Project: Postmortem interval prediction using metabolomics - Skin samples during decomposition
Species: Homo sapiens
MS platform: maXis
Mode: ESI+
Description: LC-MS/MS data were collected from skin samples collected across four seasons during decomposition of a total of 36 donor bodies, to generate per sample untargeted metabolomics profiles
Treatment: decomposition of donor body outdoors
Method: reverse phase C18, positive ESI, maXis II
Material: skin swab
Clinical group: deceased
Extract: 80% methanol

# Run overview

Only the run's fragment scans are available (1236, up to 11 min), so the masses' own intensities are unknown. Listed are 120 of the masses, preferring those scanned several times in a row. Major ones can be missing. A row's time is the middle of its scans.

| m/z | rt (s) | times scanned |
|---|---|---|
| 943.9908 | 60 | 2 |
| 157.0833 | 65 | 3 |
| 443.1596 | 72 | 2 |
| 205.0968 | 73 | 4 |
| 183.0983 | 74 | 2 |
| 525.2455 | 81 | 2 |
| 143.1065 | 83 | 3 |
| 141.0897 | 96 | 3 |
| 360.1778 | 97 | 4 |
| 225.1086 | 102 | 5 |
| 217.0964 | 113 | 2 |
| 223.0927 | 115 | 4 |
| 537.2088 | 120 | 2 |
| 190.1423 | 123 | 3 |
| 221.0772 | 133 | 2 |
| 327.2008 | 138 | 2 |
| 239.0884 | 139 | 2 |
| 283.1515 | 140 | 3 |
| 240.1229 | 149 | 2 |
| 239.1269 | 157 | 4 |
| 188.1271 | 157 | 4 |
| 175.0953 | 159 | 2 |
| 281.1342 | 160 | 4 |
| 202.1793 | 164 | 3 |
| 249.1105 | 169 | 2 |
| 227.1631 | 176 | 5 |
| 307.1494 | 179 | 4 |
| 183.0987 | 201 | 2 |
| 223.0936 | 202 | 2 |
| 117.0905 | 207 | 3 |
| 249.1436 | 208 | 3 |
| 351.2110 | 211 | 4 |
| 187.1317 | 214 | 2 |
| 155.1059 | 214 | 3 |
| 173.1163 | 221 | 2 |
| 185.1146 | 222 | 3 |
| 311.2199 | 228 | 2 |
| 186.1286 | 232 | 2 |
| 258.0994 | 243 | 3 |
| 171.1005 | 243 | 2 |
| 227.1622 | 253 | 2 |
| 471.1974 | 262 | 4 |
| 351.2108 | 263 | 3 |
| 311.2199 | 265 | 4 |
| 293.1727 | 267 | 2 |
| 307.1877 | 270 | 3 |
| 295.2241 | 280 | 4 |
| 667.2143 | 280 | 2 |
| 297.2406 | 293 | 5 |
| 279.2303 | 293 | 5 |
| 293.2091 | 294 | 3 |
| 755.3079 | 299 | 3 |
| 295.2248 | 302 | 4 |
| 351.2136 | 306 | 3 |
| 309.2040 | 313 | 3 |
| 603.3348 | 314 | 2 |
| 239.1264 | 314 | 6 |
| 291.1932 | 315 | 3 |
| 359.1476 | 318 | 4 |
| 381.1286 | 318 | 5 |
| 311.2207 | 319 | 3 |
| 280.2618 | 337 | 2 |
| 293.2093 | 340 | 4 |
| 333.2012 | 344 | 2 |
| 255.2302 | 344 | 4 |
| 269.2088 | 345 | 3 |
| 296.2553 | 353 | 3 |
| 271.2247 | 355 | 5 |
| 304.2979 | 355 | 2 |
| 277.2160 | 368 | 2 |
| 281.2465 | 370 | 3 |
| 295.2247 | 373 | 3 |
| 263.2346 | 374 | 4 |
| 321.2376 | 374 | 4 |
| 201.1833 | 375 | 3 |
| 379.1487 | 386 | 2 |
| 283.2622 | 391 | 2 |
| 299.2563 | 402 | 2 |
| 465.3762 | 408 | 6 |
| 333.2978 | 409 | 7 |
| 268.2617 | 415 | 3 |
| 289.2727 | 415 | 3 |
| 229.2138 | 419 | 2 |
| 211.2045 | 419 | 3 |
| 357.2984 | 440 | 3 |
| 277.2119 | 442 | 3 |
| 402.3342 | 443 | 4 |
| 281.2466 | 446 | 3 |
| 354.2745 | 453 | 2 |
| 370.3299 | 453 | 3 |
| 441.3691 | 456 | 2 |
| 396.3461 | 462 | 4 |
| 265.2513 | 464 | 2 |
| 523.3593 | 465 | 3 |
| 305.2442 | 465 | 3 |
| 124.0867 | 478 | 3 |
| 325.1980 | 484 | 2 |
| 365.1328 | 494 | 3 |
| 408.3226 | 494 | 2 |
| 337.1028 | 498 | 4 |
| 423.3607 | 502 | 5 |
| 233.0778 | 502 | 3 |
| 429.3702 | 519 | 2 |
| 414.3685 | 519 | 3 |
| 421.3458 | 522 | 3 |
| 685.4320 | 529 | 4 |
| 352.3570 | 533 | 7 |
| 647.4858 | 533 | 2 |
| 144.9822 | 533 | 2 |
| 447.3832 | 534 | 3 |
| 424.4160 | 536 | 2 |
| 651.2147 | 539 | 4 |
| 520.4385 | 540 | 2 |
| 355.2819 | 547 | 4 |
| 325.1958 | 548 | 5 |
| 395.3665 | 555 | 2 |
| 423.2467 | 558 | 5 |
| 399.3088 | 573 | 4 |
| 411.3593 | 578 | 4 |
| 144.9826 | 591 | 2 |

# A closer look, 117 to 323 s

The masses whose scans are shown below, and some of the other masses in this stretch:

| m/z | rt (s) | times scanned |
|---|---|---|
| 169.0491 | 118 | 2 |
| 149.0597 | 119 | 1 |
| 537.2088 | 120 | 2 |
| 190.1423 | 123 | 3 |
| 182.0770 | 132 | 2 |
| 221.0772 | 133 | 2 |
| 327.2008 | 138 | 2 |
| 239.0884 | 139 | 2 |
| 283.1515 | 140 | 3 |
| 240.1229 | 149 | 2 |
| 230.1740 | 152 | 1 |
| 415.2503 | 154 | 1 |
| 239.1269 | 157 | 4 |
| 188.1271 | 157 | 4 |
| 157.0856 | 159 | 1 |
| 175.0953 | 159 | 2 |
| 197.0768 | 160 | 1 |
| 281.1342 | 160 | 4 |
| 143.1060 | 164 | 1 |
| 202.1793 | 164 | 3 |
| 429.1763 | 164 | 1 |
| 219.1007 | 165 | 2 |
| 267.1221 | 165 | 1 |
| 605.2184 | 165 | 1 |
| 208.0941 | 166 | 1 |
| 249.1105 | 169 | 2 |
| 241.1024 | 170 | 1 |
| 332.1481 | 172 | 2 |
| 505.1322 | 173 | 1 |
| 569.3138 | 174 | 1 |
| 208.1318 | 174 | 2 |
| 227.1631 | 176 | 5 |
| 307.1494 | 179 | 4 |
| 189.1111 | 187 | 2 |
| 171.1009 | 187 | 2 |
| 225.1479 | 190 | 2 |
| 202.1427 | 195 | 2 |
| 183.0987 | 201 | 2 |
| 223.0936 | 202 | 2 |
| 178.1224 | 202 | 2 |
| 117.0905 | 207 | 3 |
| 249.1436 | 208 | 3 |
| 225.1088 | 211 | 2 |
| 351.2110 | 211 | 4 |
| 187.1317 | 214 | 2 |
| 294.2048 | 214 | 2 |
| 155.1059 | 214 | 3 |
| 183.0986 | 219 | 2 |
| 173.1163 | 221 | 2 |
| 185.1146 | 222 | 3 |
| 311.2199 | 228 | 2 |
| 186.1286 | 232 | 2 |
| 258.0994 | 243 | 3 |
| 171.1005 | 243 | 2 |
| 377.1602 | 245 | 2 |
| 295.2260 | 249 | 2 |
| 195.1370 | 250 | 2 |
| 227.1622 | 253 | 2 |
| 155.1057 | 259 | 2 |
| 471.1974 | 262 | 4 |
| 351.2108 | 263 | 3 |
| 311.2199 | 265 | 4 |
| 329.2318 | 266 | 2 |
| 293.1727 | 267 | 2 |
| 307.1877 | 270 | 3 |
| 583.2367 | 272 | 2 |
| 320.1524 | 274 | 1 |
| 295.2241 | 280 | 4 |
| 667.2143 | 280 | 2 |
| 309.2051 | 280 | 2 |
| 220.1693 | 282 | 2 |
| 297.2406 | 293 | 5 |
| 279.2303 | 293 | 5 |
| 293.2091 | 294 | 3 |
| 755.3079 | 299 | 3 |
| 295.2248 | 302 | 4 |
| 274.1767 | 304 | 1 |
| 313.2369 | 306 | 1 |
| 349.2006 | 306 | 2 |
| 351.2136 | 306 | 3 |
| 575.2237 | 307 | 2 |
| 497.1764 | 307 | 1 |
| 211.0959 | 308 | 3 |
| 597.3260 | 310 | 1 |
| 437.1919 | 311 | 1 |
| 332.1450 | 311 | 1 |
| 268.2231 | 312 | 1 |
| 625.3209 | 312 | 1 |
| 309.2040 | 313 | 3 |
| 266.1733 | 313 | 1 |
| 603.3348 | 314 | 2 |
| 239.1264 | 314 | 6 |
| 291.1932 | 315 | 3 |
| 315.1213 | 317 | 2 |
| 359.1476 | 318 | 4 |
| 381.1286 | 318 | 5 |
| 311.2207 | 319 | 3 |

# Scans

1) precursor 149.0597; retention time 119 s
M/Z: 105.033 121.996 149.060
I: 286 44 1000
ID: Likely formula C9H8O2 ([M+H]+, ion C9H9O2+). This scan alone may not settle the call.
Peak formulas, by exact mass:
  105.033 C7H5O+ (loss of C2H4O)
  149.060 C9H9O2+ precursor
Candidates for C9H8O2 [M+H]+, with the chance of each:
  Vinyl benzoate, C=COC(=O)c1ccccc1, p=0.23
  2,4-benzodioxepine, C1=c2ccccc2=COCO1, p=0.04
  something else, p=0.73

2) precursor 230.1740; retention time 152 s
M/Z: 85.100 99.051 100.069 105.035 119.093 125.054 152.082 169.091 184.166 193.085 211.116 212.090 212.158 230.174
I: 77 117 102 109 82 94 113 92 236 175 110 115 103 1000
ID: Best ion formula, uncertain: C12H24NO3+.

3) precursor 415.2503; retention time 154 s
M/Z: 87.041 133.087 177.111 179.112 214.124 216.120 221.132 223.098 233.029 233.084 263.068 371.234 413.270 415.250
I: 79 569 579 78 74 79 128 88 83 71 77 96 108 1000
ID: Likely Nonaethylene glycol, OCCOCCOCCOCCOCCOCCOCCOCCOCCO (C18H38O10, [M+H]+).
Peak formulas, by exact mass:
  133.087 C6H13O3+ (*CCOCCOCCO)
  177.111 C8H17O4+ (*CCOCCOCCOCCO)
  221.132 C17H17+
  223.098 C12H15O4+
  415.250 C18H39O10+ precursor
Candidates for C18H38O10 [M+H]+, with the chance of each:
  Nonaethylene glycol, OCCOCCOCCOCCOCCOCCOCCOCCOCCO, p=0.83
  something else, p=0.17

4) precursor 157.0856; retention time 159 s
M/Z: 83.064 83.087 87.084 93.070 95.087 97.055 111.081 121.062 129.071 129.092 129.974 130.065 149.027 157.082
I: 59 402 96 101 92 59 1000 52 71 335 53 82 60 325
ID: Likely formula C8H12O3 ([M+H]+, ion C8H13O3+).
Peak formulas, by exact mass:
  83.087 C6H11+ (loss of C2H2O3)
  93.070 C7H9+ (loss of CH2O2 + H2O)
  95.087 C7H11+ (loss of CH2O3)
  111.081 C7H11O+ (loss of CH2O2)
  129.092 C7H13O2+ (loss of CO)
Candidates for C8H12O3 [M+H]+, with the chance of each:
  3,3,5-trimethyloxane-2,6-dione, CC1CC(C)(C)C(=O)OC1=O, p=0.11
  something else, p=0.89

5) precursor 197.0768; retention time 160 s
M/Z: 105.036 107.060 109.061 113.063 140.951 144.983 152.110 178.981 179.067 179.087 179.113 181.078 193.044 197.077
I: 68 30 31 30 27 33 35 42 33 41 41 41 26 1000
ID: Ion formula C8H14NaO4+; adduct and structure open. This ion alone may not settle the call.

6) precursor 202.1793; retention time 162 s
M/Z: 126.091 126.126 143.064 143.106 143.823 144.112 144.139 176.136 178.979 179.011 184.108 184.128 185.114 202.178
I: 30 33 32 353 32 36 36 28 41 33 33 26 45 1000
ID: Best ion formula, uncertain: C11H24NO2+.
Peak formulas, by exact mass:
  126.126 C8H16N+ (loss of C3H8O2)
  143.106 C8H15O2+ (loss of C3H9N)
  144.139 C8H18NO+ (loss of C3H6O)
  202.178 C11H24NO2+ precursor

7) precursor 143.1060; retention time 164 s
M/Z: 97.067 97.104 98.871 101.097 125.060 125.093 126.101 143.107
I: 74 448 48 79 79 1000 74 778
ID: Ion formula C8H15O2+; adduct and structure open. This scan alone may not settle the call.

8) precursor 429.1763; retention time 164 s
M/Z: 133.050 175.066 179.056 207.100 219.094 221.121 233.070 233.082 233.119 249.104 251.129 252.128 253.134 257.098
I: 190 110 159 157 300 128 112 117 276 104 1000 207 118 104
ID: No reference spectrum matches. Ranked ion formulas (unconfirmed): C21H25N4O6+ 0.13.

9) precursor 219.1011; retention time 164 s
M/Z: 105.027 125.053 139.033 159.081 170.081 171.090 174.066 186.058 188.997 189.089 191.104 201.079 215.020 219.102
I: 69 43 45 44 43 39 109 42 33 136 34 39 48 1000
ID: Best ion formula, uncertain: C13H15O3+.

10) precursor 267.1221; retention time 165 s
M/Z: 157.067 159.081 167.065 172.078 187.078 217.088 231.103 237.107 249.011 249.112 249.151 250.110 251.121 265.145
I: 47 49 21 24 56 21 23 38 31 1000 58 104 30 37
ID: Best ion formula, uncertain: C14H19O5+.
Peak formulas, by exact mass:
  159.081 C11H11O+ (loss of C3H8O4)
  249.112 C14H17O4+ (loss of H2O)
Candidates for C14H18O5 [M+H]+, with the chance of each:
  3-methoxyl-botryosphaerone D, CCc1c(OC)cc2c(c1O)C(=O)CC(OC)C2O, p=0.08
  COc1c(C=O)c(O)c(C)c(O)c1C(=O)CC(C)C, p=0.08
  COc1c(C)c(O)c(C=O)c(O)c1C(=O)CC(C)C, p=0.04
  something else, p=0.80

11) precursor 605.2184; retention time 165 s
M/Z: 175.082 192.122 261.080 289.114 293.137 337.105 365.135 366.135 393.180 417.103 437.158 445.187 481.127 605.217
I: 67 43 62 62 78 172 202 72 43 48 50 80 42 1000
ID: Best ion formula, uncertain: C28H38NaO13+.
Peak formulas, by exact mass:
  261.080 C7H17O10+
  289.114 C9H21O10+
  337.105 C18H18NaO5+
  365.135 C20H22NaO5+
  481.127 C20H26NaO12+ (loss of C8H12O)
  605.217 C28H38NaO13+ precursor

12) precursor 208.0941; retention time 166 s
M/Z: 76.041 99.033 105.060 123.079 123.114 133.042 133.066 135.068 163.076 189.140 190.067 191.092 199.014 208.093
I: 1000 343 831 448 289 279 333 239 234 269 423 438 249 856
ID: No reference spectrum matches. No formula scored well.

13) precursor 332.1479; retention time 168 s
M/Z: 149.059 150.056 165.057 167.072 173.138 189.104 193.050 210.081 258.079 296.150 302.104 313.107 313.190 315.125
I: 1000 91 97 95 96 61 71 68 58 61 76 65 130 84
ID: Best ion formula, uncertain: C18H22NO5+.
Peak formulas, by exact mass:
  149.059 C9H9O2+ (loss of C9H13NO3)
  150.056 C8H8NO2+ (loss of C10H14O3)
  167.072 C9H11O3+ (loss of C9H11NO2)
  193.050 C10H9O4+ (loss of C8H13NO)
  302.104 C16H16NO5+ (loss of C2H6)
  315.125 C18H19O5+ (loss of NH3)

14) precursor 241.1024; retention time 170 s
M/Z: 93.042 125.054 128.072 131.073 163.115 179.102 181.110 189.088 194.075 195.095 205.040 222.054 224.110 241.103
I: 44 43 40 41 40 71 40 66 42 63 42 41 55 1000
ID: Ion formula C10H18NaO5+; adduct and structure open. This ion alone may not settle the call.

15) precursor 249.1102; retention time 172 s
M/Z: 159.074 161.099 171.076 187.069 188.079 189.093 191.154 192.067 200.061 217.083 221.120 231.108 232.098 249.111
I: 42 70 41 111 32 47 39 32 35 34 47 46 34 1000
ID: Best ion formula, uncertain: C14H17O4+. This scan alone may not settle the call.

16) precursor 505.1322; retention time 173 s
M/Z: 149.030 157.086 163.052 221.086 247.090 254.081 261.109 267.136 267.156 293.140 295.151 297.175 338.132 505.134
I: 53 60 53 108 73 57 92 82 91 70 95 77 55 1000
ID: Best ion formula, uncertain: C22H26NaO12+. This ion alone may not settle the call.

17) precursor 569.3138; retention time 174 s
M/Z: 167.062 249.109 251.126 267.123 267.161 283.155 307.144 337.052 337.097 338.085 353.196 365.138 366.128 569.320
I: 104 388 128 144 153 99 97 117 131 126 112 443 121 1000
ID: Tentatively dodecaethylene glycol, OCCOCCOCCOCCOCCOCCOCCOCCOCCOCCOCCOCCO (C24H50O13, [M+Na]+). This ion alone may not settle the call.
Peak formulas, by exact mass:
  267.161 C15H23O4+
  337.097 C9H21O13+
  365.138 C13H26NaO10+
  569.320 C24H50NaO13+ precursor

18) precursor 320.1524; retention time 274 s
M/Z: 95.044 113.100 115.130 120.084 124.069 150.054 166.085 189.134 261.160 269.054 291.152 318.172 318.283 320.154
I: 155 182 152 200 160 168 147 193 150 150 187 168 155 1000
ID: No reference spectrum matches. No formula scored well.

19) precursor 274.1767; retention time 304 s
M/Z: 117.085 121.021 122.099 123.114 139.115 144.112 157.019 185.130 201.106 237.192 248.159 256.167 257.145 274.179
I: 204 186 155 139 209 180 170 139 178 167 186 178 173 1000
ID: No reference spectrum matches. No formula scored well. Losses from the precursor: H2O to 256.167. By mass alone: 144.112 C6H14N3O+.

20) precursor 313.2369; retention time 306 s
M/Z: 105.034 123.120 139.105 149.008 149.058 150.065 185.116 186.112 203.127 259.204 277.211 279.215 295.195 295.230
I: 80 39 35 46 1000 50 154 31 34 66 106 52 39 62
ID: Ion formula C18H33O4+; adduct and structure open. This scan alone may not settle the call. Much of the strong signal is not assigned to this ion.

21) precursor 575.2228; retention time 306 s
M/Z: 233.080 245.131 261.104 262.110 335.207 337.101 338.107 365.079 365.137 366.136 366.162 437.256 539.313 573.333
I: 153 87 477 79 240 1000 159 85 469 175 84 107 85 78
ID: Likely formula C31H36O9 ([M+Na]+, ion C31H36NaO9+). This scan alone may not settle the call.
Peak formulas, by exact mass:
  337.101 C18H18NaO5+

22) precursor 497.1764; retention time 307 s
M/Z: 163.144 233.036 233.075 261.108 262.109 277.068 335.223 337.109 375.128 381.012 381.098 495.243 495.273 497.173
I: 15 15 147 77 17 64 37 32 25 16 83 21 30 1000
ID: Ion formula C25H30NaO9+; adduct and structure open. This scan alone may not settle the call.

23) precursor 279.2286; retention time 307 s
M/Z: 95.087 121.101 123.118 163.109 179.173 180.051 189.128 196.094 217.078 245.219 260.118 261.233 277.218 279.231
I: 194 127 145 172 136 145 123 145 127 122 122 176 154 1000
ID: Best ion formula, uncertain: C18H31O2+. This scan alone may not settle the call.

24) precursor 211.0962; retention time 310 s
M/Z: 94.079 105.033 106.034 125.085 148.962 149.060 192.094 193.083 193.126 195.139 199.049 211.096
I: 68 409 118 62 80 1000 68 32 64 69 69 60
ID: Likely 2-(2-Hydroxyethoxy)ethyl benzoate, O=C(OCCOCCO)c1ccccc1 (C11H14O4, [M+H]+). Class: Benzene and substituted derivatives. This scan alone may not settle the call.
Peak formulas, by exact mass:
  105.033 C7H5O+ benzoyl
  149.060 C9H9O2+ (*CCOC(=O)c1ccccc1)
  211.096 C11H15O4+ precursor
Candidates for C11H14O4 [M+H]+, with the chance of each:
  2-(2-Hydroxyethoxy)ethyl benzoate, O=C(OCCOCCO)c1ccccc1, p=0.77
  something else, p=0.23

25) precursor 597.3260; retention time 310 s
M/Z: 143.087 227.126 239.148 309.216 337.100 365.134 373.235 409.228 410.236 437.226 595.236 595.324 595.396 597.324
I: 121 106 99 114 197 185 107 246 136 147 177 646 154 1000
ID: Best ion formula, uncertain: C29H50NaO11+. This ion alone may not settle the call.

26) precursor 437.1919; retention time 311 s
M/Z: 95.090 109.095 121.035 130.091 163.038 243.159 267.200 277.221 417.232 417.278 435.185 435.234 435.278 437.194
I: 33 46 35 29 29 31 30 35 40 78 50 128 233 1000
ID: Best ion formula, uncertain: C24H30NaO6+. This ion alone may not settle the call.

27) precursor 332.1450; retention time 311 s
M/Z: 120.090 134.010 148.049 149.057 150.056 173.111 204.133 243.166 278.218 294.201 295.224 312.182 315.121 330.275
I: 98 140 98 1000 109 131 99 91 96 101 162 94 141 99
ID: Ion formula C18H22NO5+; adduct and structure open. This scan alone may not settle the call. Much of the strong signal is not assigned to this ion.

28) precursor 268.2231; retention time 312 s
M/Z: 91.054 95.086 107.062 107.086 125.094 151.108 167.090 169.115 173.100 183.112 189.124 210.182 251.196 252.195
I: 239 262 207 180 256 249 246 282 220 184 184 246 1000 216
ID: Best ion formula, uncertain: C16H30NO2+. This scan alone may not settle the call.

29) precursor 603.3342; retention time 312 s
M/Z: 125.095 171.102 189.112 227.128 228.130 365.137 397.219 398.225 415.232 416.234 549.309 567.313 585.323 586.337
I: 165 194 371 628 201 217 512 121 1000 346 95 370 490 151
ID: Best ion formula, uncertain: C30H51O12+.
Peak formulas, by exact mass:
  125.095 C8H13O+
  171.102 C9H15O3+
  189.112 C9H17O4+
  227.128 C12H19O4+
  397.219 C21H33O7+
  415.232 C21H35O8+ (loss of C9H16O4)
  549.309 C30H45O9+ (loss of 3 H2O)
  567.313 C30H47O10+ (loss of 2 H2O)
  585.323 C30H49O11+ (loss of H2O)

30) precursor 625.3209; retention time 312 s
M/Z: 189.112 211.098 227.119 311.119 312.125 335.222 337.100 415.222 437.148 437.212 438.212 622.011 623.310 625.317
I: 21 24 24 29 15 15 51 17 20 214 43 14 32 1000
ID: Best ion formula, uncertain: C30H50NaO12+.
Peak formulas, by exact mass:
  189.112 C9H17O4+
  211.098 C11H15O4+
  415.222 C17H35O11+
  437.212 C21H34NaO8+ (loss of C9H16O4)
  625.317 C30H50NaO12+ precursor

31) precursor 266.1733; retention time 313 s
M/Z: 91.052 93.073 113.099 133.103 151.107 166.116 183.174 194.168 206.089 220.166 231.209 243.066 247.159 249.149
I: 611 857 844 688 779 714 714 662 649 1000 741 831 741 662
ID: Best ion formula, uncertain: C15H24NO3+.

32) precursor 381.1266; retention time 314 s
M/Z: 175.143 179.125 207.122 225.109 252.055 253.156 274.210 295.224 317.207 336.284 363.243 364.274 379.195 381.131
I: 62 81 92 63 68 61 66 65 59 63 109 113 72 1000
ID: Best ion formula, uncertain: C20H22NaO6+. This ion alone may not settle the call.

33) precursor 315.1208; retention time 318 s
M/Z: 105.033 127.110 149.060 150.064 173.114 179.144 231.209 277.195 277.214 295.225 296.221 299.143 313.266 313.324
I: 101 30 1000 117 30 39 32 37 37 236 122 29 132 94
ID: Likely formula C18H18O5 ([M+H]+, ion C18H19O5+). This scan alone may not settle the call.
Peak formulas, by exact mass:
  105.033 C7H5O+
  149.060 C9H9O2+ (loss of C9H10O3)
Candidates for C18H18O5 [M+H]+, with the chance of each:
  Diethylene glycol dibenzoate, O=C(OCCOCCOC(=O)c1ccccc1)c1ccccc1, p=0.23
  something else, p=0.77

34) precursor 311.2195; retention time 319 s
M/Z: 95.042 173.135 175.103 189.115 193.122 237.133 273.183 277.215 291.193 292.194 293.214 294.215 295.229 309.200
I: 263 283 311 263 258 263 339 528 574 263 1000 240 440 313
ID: Best ion formula, uncertain: C18H31O4+. This scan alone may not settle the call. Much of the strong signal is not assigned to this ion.

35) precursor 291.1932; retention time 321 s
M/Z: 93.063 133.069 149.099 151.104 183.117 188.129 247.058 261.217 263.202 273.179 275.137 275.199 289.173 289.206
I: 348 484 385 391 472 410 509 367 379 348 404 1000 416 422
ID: Best ion formula, uncertain: C18H27O3+. This scan alone may not settle the call. Much of the strong signal is not assigned to this ion.

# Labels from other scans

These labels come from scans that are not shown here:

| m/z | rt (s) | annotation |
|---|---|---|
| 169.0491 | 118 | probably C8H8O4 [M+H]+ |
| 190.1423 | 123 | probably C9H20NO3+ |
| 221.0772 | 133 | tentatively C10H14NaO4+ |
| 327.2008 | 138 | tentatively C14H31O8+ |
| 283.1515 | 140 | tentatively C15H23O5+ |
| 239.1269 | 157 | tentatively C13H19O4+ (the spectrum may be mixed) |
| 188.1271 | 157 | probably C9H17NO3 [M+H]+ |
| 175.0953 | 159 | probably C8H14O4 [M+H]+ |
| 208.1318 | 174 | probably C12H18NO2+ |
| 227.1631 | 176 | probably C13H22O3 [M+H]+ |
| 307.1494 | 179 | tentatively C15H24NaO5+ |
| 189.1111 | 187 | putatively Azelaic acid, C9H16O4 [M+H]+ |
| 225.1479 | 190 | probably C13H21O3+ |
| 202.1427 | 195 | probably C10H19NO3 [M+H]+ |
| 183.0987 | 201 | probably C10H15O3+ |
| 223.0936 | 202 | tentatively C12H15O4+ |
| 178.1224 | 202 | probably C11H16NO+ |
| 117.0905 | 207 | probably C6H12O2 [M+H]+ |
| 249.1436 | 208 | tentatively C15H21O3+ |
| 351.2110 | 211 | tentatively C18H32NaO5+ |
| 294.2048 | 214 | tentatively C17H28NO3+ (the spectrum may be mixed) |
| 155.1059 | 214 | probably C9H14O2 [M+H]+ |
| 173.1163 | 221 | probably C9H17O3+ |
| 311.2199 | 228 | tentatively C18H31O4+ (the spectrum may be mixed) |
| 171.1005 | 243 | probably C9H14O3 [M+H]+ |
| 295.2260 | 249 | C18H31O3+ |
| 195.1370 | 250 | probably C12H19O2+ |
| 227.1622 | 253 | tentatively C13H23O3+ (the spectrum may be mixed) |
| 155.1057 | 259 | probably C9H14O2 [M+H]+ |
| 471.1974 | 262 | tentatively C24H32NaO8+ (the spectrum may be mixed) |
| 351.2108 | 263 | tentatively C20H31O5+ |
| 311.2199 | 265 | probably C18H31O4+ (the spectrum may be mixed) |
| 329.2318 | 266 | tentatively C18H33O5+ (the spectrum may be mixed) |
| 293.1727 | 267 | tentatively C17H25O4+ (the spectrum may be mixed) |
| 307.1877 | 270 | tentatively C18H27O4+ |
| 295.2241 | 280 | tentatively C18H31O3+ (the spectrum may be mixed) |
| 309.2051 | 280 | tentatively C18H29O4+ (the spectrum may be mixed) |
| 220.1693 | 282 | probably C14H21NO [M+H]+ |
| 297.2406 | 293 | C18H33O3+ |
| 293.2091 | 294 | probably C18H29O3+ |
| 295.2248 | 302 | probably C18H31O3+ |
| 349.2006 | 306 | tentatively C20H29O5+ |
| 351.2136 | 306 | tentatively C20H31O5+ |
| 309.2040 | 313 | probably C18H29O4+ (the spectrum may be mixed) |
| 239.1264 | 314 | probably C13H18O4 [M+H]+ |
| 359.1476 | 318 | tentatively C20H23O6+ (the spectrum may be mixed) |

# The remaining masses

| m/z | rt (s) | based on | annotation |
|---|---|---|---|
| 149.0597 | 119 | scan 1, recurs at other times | probably C9H8O2 [M+H]+ (perhaps background, or a peak's tail) |
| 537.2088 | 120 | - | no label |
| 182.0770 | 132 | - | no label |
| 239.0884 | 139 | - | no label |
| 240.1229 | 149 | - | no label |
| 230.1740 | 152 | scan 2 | tentatively C12H24NO3+ |
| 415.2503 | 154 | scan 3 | likely Nonaethylene glycol, C18H38O10 [M+H]+, usually a lab contaminant |
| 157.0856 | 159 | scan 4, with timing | probably [M+H-H2O]+ of the molecule that gives 175.0953 (C8H14O4) |
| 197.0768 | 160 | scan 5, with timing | probably [M+Na]+ of the molecule that gives 175.0953 (C8H14O4) |
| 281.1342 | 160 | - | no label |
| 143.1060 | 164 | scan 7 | probably C8H15O2+ |
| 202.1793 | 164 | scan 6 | tentatively C11H24NO2+ |
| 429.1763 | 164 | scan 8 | no label |
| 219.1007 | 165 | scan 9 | tentatively C13H15O3+ |
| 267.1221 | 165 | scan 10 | tentatively C14H19O5+ |
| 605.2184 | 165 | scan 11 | tentatively C28H38NaO13+ |
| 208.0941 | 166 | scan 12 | no label |
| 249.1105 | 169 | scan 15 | tentatively C14H17O4+ |
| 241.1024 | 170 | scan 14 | probably C10H18NaO5+ |
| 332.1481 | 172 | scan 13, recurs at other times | tentatively C18H22NO5+ (perhaps background, or a peak's tail) |
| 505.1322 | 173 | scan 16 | tentatively C22H26NaO12+ |
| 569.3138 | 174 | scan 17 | tentatively dodecaethylene glycol, C24H50O13 [M+Na]+, usually a lab contaminant |
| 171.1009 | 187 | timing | probably [M+H-H2O]+ of the molecule that gives 189.1111 (putatively Azelaic acid) |
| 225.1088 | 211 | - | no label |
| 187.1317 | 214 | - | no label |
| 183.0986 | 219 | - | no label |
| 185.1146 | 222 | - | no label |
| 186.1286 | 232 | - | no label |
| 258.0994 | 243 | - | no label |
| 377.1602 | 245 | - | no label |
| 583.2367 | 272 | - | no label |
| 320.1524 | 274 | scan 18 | no label |
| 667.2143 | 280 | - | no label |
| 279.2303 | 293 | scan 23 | tentatively C18H31O2+ |
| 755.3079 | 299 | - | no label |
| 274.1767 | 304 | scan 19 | no label |
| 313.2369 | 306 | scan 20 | probably C18H33O4+ (the spectrum may be mixed) |
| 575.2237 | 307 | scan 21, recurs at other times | probably C31H36O9 [M+Na]+ (perhaps background, or a peak's tail) |
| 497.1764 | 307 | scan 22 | probably C25H30NaO9+ |
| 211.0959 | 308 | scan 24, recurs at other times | likely 2-(2-Hydroxyethoxy)ethyl benzoate, C11H14O4 [M+H]+, usually a lab contaminant (perhaps background, or a peak's tail) |
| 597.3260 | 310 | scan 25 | tentatively C29H50NaO11+ |
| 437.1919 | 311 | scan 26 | tentatively C24H30NaO6+ |
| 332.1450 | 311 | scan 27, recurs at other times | probably C18H22NO5+ (the spectrum may be mixed) (perhaps background, or a peak's tail) |
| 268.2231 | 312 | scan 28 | tentatively C16H30NO2+ |
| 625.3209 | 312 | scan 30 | tentatively C30H50NaO12+ |
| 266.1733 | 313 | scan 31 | tentatively C15H24NO3+ |
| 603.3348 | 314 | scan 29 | tentatively C30H51O12+ |
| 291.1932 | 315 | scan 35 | tentatively C18H27O3+ (the spectrum may be mixed) |
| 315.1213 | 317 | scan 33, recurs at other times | probably C18H18O5 [M+H]+ (perhaps background, or a peak's tail) |
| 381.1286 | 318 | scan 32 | tentatively C20H22NaO6+ |
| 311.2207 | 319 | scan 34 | tentatively C18H31O4+ (the spectrum may be mixed) |

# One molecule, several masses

- At 159 s, 3 masses probably come from one molecule, C8H14O4: 175.0953 [M+H]+, 197.0768 [M+Na]+ and 157.0856 [M+H-H2O]+.
- At 187 s, 2 masses probably come from one molecule, putatively Azelaic acid (C9H16O4): 189.1111 [M+H]+ and 171.1009 [M+H-H2O]+.